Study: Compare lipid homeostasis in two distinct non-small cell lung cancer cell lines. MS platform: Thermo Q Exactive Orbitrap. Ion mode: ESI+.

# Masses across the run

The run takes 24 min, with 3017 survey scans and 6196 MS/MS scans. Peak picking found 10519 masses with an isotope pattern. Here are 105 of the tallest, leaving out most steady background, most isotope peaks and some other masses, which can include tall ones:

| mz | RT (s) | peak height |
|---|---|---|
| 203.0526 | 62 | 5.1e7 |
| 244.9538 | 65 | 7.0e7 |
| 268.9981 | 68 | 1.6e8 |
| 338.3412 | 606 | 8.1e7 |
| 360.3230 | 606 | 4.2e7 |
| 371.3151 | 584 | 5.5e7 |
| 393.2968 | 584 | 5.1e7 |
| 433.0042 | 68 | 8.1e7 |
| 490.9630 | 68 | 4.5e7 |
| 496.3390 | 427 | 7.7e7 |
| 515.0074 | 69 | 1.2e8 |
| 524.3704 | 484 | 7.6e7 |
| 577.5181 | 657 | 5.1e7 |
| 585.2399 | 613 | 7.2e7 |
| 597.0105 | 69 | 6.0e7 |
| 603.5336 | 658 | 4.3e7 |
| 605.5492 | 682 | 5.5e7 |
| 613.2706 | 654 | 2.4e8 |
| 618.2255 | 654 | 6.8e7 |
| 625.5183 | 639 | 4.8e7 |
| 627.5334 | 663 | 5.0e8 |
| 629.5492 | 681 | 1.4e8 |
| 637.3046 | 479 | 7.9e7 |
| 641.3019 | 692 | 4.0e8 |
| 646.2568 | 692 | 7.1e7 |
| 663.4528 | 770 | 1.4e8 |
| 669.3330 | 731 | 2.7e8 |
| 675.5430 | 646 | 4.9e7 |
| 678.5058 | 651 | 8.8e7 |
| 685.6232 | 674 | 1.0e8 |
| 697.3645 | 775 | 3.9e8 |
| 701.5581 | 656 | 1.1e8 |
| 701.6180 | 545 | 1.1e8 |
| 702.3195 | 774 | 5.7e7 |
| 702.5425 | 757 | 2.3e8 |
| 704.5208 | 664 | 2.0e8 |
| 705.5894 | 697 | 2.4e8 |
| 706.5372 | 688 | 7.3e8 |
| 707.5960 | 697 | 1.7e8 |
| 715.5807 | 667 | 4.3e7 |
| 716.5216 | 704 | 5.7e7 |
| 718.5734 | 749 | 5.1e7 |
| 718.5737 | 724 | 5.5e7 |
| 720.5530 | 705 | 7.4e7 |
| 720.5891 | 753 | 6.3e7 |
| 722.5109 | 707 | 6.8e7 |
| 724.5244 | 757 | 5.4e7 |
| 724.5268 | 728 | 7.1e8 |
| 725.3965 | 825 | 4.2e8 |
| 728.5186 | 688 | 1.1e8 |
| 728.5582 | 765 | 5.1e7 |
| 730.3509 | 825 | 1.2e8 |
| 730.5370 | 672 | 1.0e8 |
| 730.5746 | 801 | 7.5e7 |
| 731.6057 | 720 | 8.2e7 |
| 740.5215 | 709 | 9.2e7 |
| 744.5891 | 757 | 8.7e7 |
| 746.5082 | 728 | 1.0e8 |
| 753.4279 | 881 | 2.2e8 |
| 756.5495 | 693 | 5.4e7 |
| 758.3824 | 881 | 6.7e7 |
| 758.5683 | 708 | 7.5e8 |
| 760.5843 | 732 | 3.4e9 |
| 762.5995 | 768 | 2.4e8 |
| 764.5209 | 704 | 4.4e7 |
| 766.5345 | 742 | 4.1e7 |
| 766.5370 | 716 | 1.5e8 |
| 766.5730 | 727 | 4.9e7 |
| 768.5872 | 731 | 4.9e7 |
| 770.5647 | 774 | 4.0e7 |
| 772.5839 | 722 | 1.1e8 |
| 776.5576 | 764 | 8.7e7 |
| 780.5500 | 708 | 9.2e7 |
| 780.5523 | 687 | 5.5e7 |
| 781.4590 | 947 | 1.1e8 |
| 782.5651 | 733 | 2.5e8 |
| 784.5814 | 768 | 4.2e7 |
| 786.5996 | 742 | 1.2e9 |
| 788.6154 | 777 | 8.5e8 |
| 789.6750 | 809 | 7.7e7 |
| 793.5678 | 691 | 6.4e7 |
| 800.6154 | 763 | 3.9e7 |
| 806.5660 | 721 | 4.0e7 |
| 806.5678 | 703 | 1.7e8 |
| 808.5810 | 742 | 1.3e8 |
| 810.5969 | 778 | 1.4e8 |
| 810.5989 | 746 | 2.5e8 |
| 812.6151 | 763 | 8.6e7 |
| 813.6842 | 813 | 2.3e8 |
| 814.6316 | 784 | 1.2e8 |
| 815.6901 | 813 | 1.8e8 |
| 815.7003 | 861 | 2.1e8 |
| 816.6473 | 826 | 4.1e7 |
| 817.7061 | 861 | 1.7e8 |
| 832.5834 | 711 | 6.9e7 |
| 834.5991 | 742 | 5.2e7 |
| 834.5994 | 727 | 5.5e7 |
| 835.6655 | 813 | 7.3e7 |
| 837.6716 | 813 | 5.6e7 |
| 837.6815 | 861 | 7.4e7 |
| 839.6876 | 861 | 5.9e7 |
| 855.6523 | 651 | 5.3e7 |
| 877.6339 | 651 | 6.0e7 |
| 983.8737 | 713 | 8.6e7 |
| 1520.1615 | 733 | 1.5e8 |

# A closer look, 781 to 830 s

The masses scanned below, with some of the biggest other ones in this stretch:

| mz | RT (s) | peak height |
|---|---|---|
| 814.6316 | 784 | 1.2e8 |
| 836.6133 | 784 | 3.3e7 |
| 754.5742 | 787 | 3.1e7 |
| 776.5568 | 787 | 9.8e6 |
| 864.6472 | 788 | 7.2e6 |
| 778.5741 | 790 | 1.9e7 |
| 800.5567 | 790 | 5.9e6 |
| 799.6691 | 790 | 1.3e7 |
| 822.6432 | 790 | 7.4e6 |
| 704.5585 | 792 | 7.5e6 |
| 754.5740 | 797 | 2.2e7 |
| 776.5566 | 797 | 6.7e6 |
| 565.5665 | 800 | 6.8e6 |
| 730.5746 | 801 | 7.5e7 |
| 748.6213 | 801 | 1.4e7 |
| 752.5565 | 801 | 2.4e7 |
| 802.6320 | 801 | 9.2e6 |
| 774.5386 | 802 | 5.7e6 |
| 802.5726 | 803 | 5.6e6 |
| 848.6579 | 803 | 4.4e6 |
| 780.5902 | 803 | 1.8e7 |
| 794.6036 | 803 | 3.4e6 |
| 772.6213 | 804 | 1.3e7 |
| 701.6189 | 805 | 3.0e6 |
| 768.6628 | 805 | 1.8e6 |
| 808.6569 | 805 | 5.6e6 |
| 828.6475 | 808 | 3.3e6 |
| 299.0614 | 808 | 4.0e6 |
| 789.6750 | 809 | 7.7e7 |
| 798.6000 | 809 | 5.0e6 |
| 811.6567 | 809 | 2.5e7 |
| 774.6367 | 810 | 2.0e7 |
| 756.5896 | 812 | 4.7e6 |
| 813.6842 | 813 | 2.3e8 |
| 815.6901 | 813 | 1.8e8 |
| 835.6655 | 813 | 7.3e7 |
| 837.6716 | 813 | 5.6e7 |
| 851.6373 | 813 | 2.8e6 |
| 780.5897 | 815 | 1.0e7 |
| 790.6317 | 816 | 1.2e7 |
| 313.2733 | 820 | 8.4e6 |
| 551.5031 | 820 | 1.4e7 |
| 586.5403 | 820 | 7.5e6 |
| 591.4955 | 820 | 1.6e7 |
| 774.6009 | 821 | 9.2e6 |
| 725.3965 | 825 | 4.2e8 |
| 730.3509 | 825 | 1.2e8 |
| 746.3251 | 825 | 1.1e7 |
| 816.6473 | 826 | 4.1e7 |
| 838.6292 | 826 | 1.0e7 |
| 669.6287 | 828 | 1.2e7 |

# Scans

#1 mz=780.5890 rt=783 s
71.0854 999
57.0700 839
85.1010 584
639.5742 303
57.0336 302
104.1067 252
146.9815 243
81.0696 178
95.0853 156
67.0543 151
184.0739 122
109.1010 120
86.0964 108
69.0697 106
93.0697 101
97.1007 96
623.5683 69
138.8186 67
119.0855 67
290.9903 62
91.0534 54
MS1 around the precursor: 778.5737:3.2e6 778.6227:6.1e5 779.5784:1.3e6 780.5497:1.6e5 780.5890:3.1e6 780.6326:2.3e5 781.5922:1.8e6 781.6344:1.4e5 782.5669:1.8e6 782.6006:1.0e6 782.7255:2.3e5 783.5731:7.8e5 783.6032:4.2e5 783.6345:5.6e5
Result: Best ion formula, uncertain: C45H83NO7P+. This scan alone may not settle the call. Estimated probability 0.82.
Peaks:
- 184.0739 C5H15NO4P+
- 119.0855 C9H11+
- 109.1010 C8H13+
- 104.1067 C5H14NO+
- 97.1007 C7H13+
- 95.0853 C7H11+
- 93.0697 C7H9+
- 91.0534 C7H7+
- 86.0964 C5H12N+
- 85.1010 C6H13+
- 81.0696 C6H9+
- 71.0854 C5H11+
- 69.0697 C5H9+
- 67.0543 C5H7+
- 57.0700 C4H9+
- 57.0336 C3H5O+

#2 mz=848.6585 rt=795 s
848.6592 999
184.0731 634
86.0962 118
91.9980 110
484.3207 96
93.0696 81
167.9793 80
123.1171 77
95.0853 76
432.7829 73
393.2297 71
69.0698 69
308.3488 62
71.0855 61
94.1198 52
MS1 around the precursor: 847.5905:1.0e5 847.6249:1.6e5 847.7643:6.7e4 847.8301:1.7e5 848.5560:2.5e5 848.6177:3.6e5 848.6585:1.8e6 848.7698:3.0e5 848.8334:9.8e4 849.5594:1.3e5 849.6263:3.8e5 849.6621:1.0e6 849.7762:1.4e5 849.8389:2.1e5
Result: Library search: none. Formula: undetermined. Low-mass fragments fit 123.1171 C9H15+, 95.0853 C7H11+, 93.0696 C7H9+, 86.0962 C5H12N+, 71.0855 C5H11+, 69.0698 C5H9+.

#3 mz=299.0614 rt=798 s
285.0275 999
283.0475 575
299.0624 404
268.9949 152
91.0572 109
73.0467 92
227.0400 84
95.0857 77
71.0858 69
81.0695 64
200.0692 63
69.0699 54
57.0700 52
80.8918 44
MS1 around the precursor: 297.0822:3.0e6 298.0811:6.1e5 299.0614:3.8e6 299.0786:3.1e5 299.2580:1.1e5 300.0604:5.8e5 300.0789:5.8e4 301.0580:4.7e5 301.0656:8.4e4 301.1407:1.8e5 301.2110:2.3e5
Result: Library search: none. Formula: undetermined. Low-mass fragments fit 95.0857 C7H11+, 81.0695 C6H9+, 71.0858 C5H11+, 69.0699 C5H9+, 57.0700 C4H9+.

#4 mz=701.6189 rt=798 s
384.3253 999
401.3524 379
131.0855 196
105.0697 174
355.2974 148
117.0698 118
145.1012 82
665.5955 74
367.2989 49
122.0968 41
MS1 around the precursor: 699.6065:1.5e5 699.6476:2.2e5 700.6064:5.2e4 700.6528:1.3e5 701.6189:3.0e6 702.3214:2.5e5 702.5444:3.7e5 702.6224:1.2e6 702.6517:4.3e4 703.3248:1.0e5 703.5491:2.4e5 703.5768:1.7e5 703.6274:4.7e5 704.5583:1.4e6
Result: Best ion formula, uncertain: C44H81N2O4+. Estimated probability 0.67. Likely class: Fatty Acyls.
Peaks:
- 665.5955 C44H77N2O2+ (loss of 2 H2O)
- 401.3524 C26H45N2O+
- 384.3253 C26H42NO+
- 367.2989 C26H39O+
- 145.1012 C11H13+
- 131.0855 C10H11+
- 122.0968 C8H12N+
- 117.0698 C9H9+
- 105.0697 C8H9+
Possible structures for C44H80N2O4 [M+H]+ (probability):
- CCCCCCC(O)CCCCCCCCCCC(=O)NCc1cccc(CNC(=O)CCCCCCCCCCC(O)CCCCCC)c1: 0.47
- not listed: 0.53

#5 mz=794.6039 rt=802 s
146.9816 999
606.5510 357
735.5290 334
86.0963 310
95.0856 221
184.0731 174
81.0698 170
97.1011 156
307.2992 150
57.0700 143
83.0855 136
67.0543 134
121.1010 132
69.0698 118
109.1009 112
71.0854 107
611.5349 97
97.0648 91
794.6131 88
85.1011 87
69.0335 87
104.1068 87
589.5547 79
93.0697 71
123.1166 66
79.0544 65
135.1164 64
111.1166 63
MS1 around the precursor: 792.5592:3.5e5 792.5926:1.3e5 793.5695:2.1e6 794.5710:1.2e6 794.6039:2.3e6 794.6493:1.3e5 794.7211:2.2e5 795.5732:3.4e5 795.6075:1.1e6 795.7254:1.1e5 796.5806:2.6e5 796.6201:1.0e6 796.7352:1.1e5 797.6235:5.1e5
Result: Tentatively the lipid PC O-36:2 (C44H86NO7P, [M+Na]+). Estimated probability 0.54.
Peaks:
- 735.5290 C41H77NaO7P+ (loss of C3H9N)
- 611.5349 C39H72NaO3+
- 589.5547 C39H73O3+
- 307.2992 C21H39O+
- 146.9816 C2H5NaO4P+
- 135.1164 C10H15+
- 123.1166 C9H15+
- 121.1010 C9H13+
- 111.1166 C8H15+
- 109.1009 C8H13+
- 104.1068 C5H14NO+
- 97.1011 C7H13+
- 97.0648 C6H9O+
- 95.0856 C7H11+
- 93.0697 C7H9+
- 86.0963 C5H12N+
- 85.1011 C6H13+
- 83.0855 C6H11+
- 81.0698 C6H9+
- 79.0544 C6H7+
- 71.0854 C5H11+
- 69.0698 C5H9+
- 69.0335 C4H5O+
- 67.0543 C5H7+
- 57.0700 C4H9+

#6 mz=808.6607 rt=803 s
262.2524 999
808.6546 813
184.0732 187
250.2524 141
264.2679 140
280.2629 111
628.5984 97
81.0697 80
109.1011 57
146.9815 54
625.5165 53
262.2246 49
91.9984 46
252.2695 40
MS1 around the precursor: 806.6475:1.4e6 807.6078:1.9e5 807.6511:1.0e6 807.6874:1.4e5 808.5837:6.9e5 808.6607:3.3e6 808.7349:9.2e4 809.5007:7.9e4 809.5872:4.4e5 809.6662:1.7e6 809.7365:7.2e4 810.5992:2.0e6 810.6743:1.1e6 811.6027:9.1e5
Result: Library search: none. Formula: undetermined. Low-mass fragments fit 109.1011 C8H13+, 81.0697 C6H9+.

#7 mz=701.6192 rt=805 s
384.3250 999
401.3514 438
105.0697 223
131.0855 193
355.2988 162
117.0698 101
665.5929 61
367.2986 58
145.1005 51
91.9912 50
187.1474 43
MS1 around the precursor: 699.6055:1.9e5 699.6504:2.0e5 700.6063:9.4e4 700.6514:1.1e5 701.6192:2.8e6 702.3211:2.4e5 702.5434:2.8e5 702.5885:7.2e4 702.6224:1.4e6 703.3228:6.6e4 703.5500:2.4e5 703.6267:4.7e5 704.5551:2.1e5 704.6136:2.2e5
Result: Best ion formula, uncertain: C44H81N2O4+. Estimated probability 0.67. Likely class: Fatty Acyls.
Peaks:
- 401.3514 C26H45N2O+
- 384.3250 C26H42NO+
- 367.2986 C26H39O+
- 355.2988 C25H39O+
- 187.1474 C14H19+
- 145.1005 C11H13+
- 131.0855 C10H11+
- 117.0698 C9H9+
- 105.0697 C8H9+
Possible structures for C44H80N2O4 [M+H]+ (probability):
- CCCCCCC(O)CCCCCCCCCCC(=O)NCc1cccc(CNC(=O)CCCCCCCCCCC(O)CCCCCC)c1: 0.47
- not listed: 0.53

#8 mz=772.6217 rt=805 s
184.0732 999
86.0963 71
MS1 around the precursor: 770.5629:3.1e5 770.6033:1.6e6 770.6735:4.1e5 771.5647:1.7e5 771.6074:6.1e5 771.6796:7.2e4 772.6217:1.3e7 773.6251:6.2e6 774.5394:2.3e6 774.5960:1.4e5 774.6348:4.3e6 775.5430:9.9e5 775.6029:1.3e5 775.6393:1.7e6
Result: Appears at about the same time as scan 5, and together they fit one molecule, C44H86NO7P, as [M+Na]+ there and [M+H]+ here. [M+H]+ of PC O-36:2, C44H86NO7P (rule-based lipid annotation).
Peaks:
- 184.0732 C5H15NO4P+
- 86.0963 C5H12N+

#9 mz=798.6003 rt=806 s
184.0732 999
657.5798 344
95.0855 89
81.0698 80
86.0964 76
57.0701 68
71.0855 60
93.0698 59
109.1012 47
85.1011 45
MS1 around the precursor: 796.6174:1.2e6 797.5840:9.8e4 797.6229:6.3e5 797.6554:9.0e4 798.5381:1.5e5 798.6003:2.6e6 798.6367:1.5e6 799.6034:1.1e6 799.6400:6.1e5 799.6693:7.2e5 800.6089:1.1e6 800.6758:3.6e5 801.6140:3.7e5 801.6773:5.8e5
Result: The ion is C45H85NO8P+. Estimated probability 1.00.
Peaks:
- 657.5798 C43H77O4+
- 184.0732 C5H15NO4P+
- 109.1012 C8H13+
- 95.0855 C7H11+
- 93.0698 C7H9+
- 86.0964 C5H12N+
- 85.1011 C6H13+
- 81.0698 C6H9+
- 71.0855 C5H11+
- 57.0701 C4H9+

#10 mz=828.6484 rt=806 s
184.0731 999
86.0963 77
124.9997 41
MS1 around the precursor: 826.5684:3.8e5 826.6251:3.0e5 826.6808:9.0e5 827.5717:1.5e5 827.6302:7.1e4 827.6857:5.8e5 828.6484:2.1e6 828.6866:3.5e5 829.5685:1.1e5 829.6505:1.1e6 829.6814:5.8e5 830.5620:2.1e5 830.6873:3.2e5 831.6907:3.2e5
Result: The ion is C47H91NO8P+. Estimated probability 1.00.
Peaks:
- 184.0731 C5H15NO4P+
- 124.9997 C2H6O4P+
- 86.0963 C5H12N+

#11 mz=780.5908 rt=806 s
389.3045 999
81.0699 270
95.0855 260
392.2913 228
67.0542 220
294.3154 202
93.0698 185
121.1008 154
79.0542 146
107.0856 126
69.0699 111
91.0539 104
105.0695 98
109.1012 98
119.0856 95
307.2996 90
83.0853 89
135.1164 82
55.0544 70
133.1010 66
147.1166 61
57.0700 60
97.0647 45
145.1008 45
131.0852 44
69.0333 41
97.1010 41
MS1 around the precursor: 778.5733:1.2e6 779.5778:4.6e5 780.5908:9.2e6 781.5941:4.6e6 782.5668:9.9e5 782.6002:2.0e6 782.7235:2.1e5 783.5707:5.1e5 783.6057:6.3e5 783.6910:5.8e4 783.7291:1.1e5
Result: The ion is C45H83NO7P+. Estimated probability 1.00.
Peaks:
- 392.2913 C20H43NO4P+
- 389.3045 C25H41O3+
- 307.2996 C21H39O+
- 294.3154 C20H40N+
- 147.1166 C11H15+
- 145.1008 C11H13+
- 135.1164 C10H15+
- 133.1010 C10H13+
- 131.0852 C10H11+
- 121.1008 C9H13+
- 119.0856 C9H11+
- 109.1012 C8H13+
- 107.0856 C8H11+
- 105.0695 C8H9+
- 97.1010 C7H13+
- 97.0647 C6H9O+
- 95.0855 C7H11+
- 93.0698 C7H9+
- 91.0539 C7H7+
- 83.0853 C6H11+
- 81.0699 C6H9+
- 79.0542 C6H7+
- 69.0699 C5H9+
- 69.0333 C4H5O+
- 67.0542 C5H7+
- 57.0700 C4H9+
- 55.0544 C4H7+

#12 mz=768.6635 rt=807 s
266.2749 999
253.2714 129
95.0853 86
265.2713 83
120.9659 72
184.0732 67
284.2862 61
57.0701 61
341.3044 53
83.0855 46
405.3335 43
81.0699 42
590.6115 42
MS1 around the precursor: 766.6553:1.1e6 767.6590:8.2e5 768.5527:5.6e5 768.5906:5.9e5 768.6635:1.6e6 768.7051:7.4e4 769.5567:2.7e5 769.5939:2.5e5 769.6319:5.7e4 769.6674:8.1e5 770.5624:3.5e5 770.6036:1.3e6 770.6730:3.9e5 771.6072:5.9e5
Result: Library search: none. Formula: undetermined. Low-mass fragments fit 95.0853 C7H11+, 57.0701 C4H9+.

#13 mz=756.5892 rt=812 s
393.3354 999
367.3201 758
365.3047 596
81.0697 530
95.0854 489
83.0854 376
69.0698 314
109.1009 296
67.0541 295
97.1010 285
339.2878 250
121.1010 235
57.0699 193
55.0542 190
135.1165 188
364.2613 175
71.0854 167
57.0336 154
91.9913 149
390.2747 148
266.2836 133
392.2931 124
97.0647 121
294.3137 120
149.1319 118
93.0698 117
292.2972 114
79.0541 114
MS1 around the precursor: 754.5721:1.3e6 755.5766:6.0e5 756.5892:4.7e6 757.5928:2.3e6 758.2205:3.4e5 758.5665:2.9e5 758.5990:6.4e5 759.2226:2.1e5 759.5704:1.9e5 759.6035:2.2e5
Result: The ion is C43H83NO7P+. Estimated probability 0.97.
Peaks:
- 393.3354 C25H45O3+
- 390.2747 C20H41NO4P+
- 367.3201 C23H43O3+
- 365.3047 C23H41O3+
- 364.2613 C18H39NO4P+
- 339.2878 C21H39O3+
- 266.2836 C18H36N+
- 149.1319 C11H17+
- 135.1165 C10H15+
- 121.1010 C9H13+
- 109.1009 C8H13+
- 97.1010 C7H13+
- 97.0647 C6H9O+
- 95.0854 C7H11+
- 93.0698 C7H9+
- 83.0854 C6H11+
- 81.0697 C6H9+
- 79.0541 C6H7+
- 71.0854 C5H11+
- 69.0698 C5H9+
- 67.0541 C5H7+
- 57.0699 C4H9+
- 57.0336 C3H5O+
- 55.0542 C4H7+

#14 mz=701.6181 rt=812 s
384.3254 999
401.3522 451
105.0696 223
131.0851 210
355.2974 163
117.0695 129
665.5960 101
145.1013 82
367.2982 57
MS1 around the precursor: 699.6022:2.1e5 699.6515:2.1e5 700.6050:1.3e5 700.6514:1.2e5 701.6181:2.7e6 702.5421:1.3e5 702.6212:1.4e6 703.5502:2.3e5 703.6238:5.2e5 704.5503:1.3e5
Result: Best ion formula, uncertain: C44H81N2O4+. Estimated probability 0.67.
Peaks:
- 665.5960 C44H77N2O2+ (loss of 2 H2O)
- 401.3522 C26H45N2O+
- 384.3254 C26H42NO+
- 367.2982 C26H39O+
- 145.1013 C11H13+
- 131.0851 C10H11+
- 117.0695 C9H9+
- 105.0696 C8H9+
Possible structures for C44H80N2O4 [M+H]+ (probability):
- CCCCCCC(O)CCCCCCCCCCC(=O)NCc1cccc(CNC(=O)CCCCCCCCCCC(O)CCCCCC)c1: 0.47
- not listed: 0.53

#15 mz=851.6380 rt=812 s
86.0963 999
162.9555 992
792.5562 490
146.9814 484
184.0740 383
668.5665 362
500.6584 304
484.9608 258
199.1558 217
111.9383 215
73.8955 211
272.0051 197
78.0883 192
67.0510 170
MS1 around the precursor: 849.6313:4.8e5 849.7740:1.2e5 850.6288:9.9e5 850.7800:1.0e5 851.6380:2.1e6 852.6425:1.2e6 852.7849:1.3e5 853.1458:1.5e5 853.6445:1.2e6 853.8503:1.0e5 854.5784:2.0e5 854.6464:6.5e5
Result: Lipid SM 42:2;O2 (C47H93N2O6P, [M+K]+); chains and positions are not fixed. This ion alone may not settle the call. Estimated probability 0.93.
Peaks:
- 162.9555 C2H5KO4P+
- 86.0963 C5H12N+

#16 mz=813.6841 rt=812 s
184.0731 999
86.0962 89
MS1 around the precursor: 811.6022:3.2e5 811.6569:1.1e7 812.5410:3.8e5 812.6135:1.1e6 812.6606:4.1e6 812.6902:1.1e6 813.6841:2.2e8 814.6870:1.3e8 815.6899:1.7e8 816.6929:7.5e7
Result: Comes out with scan 15, and the two masses fit one molecule, C47H93N2O6P, as [M+K]+ there and [M+H]+ here. [M+H]+ of SM 42:2;O2, C47H93N2O6P (rule-based lipid annotation).
Peaks:
- 184.0731 C5H15NO4P+
- 86.0962 C5H12N+

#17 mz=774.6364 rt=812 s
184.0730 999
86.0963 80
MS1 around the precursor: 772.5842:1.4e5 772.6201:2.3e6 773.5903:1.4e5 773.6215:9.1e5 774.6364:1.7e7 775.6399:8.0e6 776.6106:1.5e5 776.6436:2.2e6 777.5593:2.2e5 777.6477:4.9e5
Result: [M+H]+ of PC O-36:1, C44H88NO7P (rule-based lipid annotation).
Peaks:
- 184.0730 C5H15NO4P+
- 86.0963 C5H12N+

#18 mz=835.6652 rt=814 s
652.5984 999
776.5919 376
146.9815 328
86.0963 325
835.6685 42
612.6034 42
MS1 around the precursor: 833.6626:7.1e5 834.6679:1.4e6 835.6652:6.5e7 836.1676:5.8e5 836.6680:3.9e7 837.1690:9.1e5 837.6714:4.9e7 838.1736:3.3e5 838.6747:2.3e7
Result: Elutes with scan 15, and together they fit one molecule, C47H93N2O6P, as [M+K]+ there and [M+Na]+ here. Lipid SM 42:2;O2 (C47H93N2O6P, [M+Na]+); chains and positions are not fixed. Estimated probability 0.96.
Peaks:
- 835.6685 C47H93N2NaO6P+ (precursor)
- 776.5919 C44H84NNaO6P+ (loss of C3H9N)
- 652.5984 C42H79NNaO2+
- 612.6034 C40H79NNaO+
- 146.9815 C2H5NaO4P+
- 86.0963 C5H12N+

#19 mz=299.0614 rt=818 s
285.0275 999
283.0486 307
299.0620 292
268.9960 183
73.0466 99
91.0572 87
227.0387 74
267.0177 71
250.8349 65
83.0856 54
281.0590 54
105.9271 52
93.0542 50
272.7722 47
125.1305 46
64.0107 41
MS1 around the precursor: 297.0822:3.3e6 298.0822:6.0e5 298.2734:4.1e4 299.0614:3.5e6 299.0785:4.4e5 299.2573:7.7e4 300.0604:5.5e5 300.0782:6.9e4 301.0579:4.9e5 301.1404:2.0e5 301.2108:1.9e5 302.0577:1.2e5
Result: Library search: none. Formula: undetermined. Low-mass fragments fit 93.0542 C3H9O3+, 83.0856 C6H11+.

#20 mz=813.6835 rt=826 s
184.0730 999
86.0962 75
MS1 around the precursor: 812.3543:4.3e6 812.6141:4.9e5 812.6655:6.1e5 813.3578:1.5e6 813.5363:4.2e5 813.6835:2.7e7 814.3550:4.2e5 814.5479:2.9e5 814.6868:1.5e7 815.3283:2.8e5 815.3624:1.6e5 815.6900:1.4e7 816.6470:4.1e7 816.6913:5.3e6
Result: This mass peaks at the same time as that of scan 15, and together they fit one molecule, C47H93N2O6P, as [M+K]+ there and [M+H]+ here. Fragments are those of a sphingomyelin. Mass fits SM 42:2;O2, C47H93N2O6P, as [M+H]+.
Peaks:
- 184.0730 C5H15NO4P+
- 86.0962 C5H12N+

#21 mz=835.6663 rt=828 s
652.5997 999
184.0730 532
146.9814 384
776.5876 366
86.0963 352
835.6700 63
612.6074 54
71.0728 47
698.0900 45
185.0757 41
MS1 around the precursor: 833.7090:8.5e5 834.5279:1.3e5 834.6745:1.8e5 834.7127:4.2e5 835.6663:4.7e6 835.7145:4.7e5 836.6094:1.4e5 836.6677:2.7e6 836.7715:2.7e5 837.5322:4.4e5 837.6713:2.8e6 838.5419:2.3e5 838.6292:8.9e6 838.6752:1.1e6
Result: This mass peaks at the same time as that of scan 15, and together they fit one molecule, C47H93N2O6P, as [M+K]+ there and [M+Na]+ here. Lipid SM 42:2;O2 (C47H93N2O6P, [M+Na]+); chains and positions are not fixed. Estimated probability 0.93.
Peaks:
- 835.6700 C47H93N2NaO6P+ (precursor)
- 612.6074 C42H78NO+
- 146.9814 C2H5NaO4P+
- 86.0963 C5H12N+

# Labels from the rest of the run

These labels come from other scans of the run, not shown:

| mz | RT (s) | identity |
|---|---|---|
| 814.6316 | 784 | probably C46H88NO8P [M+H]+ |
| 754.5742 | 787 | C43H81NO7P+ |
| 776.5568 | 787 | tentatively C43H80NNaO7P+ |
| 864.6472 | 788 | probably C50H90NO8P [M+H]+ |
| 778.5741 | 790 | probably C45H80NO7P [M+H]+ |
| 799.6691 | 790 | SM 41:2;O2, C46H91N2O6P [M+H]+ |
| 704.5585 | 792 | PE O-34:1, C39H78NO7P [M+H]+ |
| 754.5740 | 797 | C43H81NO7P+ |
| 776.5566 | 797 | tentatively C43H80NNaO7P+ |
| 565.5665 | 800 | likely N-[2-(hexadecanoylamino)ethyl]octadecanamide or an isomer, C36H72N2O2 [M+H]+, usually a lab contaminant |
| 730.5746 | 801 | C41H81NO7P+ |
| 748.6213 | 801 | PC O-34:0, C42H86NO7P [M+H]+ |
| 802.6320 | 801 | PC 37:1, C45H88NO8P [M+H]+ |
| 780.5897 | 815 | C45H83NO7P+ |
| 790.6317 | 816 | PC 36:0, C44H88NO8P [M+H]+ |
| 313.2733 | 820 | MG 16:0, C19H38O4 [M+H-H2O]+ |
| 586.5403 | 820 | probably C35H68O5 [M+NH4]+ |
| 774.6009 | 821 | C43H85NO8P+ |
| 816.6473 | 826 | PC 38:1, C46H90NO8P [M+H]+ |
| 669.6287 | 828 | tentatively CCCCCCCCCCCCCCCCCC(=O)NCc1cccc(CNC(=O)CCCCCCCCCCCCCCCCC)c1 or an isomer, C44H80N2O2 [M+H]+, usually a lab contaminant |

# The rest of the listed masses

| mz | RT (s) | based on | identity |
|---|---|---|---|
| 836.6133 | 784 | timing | probably [M+Na]+ of the molecule that gives 814.6316 (C46H88NO8P) |
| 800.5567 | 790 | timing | probably [M+Na]+ of the molecule that gives 778.5741 (C45H80NO7P) |
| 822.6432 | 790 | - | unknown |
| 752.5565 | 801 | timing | probably [M+Na]+ of the molecule that gives 730.5746 (C41H80NO7P) |
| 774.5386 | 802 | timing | probably [M+2Na-H]+ of the molecule that gives 730.5746 (C41H80NO7P) |
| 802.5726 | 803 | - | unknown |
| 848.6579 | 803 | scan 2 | unknown |
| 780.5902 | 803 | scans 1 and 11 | tentatively C45H83NO7P+ |
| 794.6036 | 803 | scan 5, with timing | probably [M+Na]+ of the molecule that gives 772.6213 (PC O-36:2) |
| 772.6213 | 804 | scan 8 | PC O-36:2, C44H86NO7P [M+H]+ |
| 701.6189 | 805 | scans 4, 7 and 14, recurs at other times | tentatively C44H81N2O4+ (perhaps background, or a peak's tail) |
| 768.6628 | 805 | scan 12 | unknown |
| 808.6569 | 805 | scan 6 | unknown |
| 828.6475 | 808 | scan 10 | C47H91NO8P+ |
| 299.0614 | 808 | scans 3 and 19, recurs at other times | unknown (perhaps background, or a peak's tail) |
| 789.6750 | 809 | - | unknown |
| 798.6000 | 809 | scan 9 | C45H85NO8P+ |
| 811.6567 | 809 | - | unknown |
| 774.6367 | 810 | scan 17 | PC O-36:1, C44H88NO7P [M+H]+ |
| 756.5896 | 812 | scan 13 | C43H83NO7P+ |
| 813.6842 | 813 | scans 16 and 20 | SM 42:2;O2, C47H93N2O6P [M+H]+ |
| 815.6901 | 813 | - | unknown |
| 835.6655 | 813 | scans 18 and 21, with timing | probably [M+Na]+ of the molecule that gives 813.6842 (SM 42:2;O2) |
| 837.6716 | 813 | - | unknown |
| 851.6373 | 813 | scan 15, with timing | probably [M+K]+ of the molecule that gives 813.6842 (SM 42:2;O2) |
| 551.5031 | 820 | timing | probably [M+H-H2O]+ of the molecule that gives 586.5403 (C35H68O5) |
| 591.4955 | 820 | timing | probably [M+Na]+ of the molecule that gives 586.5403 (C35H68O5) |
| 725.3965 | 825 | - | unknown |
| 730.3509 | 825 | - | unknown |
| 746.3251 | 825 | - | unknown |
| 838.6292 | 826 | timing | probably [M+Na]+ of the molecule that gives 816.6473 (PC 38:1) |

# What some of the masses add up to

- At 784 s, 2 masses probably come from one molecule, C46H88NO8P: 814.6316 [M+H]+ and 836.6133 [M+Na]+.
- At 790 s, 2 masses probably come from one molecule, C45H80NO7P: 778.5741 [M+H]+ and 800.5567 [M+Na]+.
- At 801 s, 3 masses probably come from one molecule, C41H80NO7P: 730.5746 [M+H]+, 752.5565 [M+Na]+ and 774.5386 [M+2Na-H]+.
- At 804 s, 2 masses probably come from one molecule, PC O-36:2 (C44H86NO7P): 772.6213 [M+H]+ and 794.6036 [M+Na]+.
- At 813 s, 3 masses probably come from one molecule, SM 42:2;O2 (C47H93N2O6P): 813.6842 [M+H]+, 835.6655 [M+Na]+ and 851.6373 [M+K]+.
- At 820 s, 3 masses probably come from one molecule, C35H68O5: 586.5403 [M+NH4]+, 591.4955 [M+Na]+ and 551.5031 [M+H-H2O]+.
- At 826 s, 2 masses probably come from one molecule, PC 38:1 (C46H90NO8P): 816.6473 [M+H]+ and 838.6292 [M+Na]+.